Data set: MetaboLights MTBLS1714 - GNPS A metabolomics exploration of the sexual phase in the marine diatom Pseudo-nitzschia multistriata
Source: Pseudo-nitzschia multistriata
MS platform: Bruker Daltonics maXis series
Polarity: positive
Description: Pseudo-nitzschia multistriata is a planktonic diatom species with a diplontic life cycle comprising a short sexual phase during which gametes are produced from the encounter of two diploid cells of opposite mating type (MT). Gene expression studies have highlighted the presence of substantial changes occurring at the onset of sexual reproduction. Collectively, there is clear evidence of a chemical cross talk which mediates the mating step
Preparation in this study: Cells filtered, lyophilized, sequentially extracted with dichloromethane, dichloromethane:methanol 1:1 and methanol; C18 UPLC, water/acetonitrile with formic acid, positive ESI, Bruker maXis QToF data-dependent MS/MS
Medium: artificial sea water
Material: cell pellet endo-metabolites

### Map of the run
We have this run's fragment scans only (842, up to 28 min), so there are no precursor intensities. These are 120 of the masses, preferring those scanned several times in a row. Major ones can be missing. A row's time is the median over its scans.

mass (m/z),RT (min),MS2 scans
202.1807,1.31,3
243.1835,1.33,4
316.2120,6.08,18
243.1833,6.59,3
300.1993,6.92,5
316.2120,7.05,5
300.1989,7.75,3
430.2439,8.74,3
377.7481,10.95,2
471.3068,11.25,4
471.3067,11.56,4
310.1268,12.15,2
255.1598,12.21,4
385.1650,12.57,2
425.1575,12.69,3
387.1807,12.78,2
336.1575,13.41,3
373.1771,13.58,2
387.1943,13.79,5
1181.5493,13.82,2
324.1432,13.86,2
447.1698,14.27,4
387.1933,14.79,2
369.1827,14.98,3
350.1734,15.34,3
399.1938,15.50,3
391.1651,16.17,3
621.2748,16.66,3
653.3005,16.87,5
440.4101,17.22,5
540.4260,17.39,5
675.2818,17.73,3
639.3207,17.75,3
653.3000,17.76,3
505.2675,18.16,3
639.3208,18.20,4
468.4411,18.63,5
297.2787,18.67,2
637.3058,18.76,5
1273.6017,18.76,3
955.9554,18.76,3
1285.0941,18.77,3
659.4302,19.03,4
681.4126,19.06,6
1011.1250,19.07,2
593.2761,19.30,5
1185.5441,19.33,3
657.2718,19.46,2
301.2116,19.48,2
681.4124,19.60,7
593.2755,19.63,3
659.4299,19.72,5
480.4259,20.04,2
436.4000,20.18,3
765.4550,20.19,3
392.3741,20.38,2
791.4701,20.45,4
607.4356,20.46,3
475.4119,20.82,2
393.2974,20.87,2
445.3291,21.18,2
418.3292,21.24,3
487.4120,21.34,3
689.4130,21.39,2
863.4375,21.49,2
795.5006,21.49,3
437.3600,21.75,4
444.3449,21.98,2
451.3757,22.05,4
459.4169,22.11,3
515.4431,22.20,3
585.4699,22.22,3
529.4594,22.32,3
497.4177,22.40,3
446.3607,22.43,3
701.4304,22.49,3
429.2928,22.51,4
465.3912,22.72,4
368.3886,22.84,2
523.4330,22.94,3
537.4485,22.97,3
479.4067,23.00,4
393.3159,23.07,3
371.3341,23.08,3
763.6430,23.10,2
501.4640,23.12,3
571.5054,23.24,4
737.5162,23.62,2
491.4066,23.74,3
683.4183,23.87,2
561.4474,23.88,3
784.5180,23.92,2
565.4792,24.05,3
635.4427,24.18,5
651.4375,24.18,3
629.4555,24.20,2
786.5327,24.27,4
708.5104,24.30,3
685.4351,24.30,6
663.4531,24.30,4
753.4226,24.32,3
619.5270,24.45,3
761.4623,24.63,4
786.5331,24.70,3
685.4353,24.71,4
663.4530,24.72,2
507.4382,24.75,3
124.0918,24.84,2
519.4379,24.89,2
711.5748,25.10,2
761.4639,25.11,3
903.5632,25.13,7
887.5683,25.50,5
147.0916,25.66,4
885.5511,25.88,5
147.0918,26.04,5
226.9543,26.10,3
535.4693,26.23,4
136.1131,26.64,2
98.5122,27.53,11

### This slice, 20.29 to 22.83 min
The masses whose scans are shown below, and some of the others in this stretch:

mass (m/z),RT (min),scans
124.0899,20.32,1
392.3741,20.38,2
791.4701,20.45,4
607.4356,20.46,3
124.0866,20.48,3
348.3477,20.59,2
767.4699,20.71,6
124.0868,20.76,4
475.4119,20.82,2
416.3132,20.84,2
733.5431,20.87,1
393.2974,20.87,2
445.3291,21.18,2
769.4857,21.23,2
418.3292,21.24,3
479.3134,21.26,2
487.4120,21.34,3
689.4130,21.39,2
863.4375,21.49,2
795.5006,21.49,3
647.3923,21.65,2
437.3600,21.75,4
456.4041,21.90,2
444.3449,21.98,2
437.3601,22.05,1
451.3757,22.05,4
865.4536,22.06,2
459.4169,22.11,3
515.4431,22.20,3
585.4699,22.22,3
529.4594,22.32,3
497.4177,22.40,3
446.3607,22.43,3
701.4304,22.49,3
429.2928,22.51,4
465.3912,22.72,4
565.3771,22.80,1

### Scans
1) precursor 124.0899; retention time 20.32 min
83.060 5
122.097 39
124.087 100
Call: Tentative composition C6H10N3+.

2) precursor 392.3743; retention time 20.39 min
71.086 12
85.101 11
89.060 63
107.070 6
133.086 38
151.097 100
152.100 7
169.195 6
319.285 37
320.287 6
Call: Tentatively 1-[2-[2-(2-hexoxyethoxy)ethoxy]ethoxy]decane, CCCCCCCCCCOCCOCCOCCOCCCCCC or a related isomer (C22H46O4, [M+NH4]+). (p = 0.51).
Fragment ions:
- 71.086 = C5H11+
- 85.101 = C6H13+
- 107.070 = C4H11O3+
- 151.097 = C6H15O4+
- 169.195 = C12H25+
- 319.285 = C18H39O4+ (loss of C4H11N)

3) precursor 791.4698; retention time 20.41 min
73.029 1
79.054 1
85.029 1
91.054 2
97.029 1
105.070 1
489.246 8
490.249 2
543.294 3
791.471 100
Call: Fragments with one fitting formula: 105.070 C8H9+, 97.029 C5H5O2+, 91.054 C7H7+, 85.029 C4H5O2+, 79.054 C6H7+, 73.029 C3H5O2+. Often a marker: 91.054 (benzyl or tropylium); isomers are possible.

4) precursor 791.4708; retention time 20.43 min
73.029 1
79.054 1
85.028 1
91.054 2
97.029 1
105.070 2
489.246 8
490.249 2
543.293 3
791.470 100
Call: Fragments with one fitting formula: 105.070 C8H9+, 97.029 C5H5O2+, 91.054 C7H7+, 85.028 C4H5O2+, 79.054 C6H7+, 73.029 C3H5O2+. Often a marker: 91.054 (benzyl or tropylium); isomers are possible.

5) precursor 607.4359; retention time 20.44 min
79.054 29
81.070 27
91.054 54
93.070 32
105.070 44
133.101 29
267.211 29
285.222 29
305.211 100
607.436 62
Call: Tentative composition C39H59O5+.
Fragment ions:
- 79.054 = C6H7+
- 81.070 = C6H9+
- 91.054 = C7H7+
- 93.070 = C7H9+
- 105.070 = C8H9+
- 133.101 = C10H13+
- 267.211 = C20H27+
- 285.222 = C20H29O+
- 305.211 = C19H29O3+
- 607.436 = precursor

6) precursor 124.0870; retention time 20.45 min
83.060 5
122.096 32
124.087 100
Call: Tentative composition C6H10N3+.

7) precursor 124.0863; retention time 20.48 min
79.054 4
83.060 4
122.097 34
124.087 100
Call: Ion C6H10N3+, likely [M+H]+ of C6H9N3; structure open.

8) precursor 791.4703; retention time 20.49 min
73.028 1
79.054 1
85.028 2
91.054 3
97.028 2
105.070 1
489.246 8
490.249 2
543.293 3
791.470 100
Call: Fragments with one fitting formula: 105.070 C8H9+, 91.054 C7H7+, 85.028 C4H5O2+, 79.054 C6H7+, 73.028 C3H5O2+. Often a marker: 91.054 (benzyl or tropylium); isomers are possible.

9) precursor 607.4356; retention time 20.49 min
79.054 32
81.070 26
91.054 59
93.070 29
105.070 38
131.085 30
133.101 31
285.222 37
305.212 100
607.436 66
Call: Tentative composition C39H59O5+.
Fragment ions:
- 79.054 = C6H7+
- 81.070 = C6H9+
- 91.054 = C7H7+
- 93.070 = C7H9+
- 105.070 = C8H9+
- 131.085 = C10H11+
- 133.101 = C10H13+
- 285.222 = C20H29O+
- 305.212 = C19H29O3+
- 607.436 = precursor

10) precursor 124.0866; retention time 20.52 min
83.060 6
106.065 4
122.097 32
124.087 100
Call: The ion is C6H10N3+. A better scan would help confirm this.

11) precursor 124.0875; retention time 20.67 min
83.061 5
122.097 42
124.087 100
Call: Tentative composition C6H10N3+.

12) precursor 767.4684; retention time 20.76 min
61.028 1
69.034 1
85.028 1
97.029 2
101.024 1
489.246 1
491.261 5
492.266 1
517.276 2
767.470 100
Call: Fragments with one fitting formula: 101.024 C4H5O3+, 97.029 C5H5O2+, 85.028 C4H5O2+, 69.034 C4H5O+, 61.028 C2H5O2+.

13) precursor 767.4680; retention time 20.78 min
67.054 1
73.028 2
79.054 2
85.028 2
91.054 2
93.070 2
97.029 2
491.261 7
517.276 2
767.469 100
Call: Fragments with one fitting formula: 97.029 C5H5O2+, 93.070 C7H9+, 91.054 C7H7+, 85.028 C4H5O2+, 79.054 C6H7+, 73.028 C3H5O2+, 67.054 C5H7+. Often a marker: 91.054 (benzyl or tropylium); isomers are possible.

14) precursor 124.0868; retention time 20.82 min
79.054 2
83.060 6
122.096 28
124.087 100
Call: Ion C6H10N3+, likely [M+H]+ of C6H9N3; structure open.

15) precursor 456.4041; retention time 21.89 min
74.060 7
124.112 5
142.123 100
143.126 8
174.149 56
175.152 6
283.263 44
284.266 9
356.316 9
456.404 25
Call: Tentative composition C27H54NO4+. (p = 0.62).
Fragment ions:
- 74.060 = C3H8NO+
- 124.112 = C8H14N+
- 142.123 = C8H16NO+
- 174.149 = C9H20NO2+
- 283.263 = C18H35O2+
- 356.316 = C21H42NO3+
- 456.404 = precursor

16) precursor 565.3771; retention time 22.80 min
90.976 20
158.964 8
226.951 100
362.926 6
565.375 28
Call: Tentative composition C36H50N2NaO2+. The call may need more than this one scan. Some main peaks are unassigned, so the spectrum may be mixed.

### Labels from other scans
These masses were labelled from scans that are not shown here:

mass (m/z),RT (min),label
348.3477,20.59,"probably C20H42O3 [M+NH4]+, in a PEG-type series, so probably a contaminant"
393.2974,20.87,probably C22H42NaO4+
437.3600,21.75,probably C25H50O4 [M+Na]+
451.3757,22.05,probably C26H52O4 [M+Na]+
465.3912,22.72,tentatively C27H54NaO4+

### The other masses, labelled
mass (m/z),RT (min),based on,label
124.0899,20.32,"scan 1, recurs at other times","tentatively C6H10N3+ (perhaps background, or a peak's tail)"
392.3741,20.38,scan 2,"tentatively 1-[2-[2-(2-hexoxyethoxy)ethoxy]ethoxy]decane or an isomer, C22H46O4 [M+NH4]+, usually a lab contaminant"
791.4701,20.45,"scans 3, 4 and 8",no label
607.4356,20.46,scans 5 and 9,tentatively C39H59O5+
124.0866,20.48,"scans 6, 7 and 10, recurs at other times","probably C6H9N3 [M+H]+ (perhaps background, or a peak's tail)"
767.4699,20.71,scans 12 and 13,no label
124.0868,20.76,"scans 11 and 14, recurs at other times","probably C6H9N3 [M+H]+ (perhaps background, or a peak's tail)"
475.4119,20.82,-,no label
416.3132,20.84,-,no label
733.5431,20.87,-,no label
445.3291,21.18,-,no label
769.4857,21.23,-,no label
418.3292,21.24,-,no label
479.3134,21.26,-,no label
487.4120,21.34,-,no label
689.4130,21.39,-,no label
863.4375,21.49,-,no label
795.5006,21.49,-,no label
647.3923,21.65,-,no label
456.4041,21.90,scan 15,tentatively C27H54NO4+
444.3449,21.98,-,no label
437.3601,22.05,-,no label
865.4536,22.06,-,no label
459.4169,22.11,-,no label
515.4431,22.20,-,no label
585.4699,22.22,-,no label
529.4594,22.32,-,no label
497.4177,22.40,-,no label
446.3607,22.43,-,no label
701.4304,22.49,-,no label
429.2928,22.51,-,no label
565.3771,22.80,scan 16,tentatively C36H50N2NaO2+ (the spectrum may be mixed)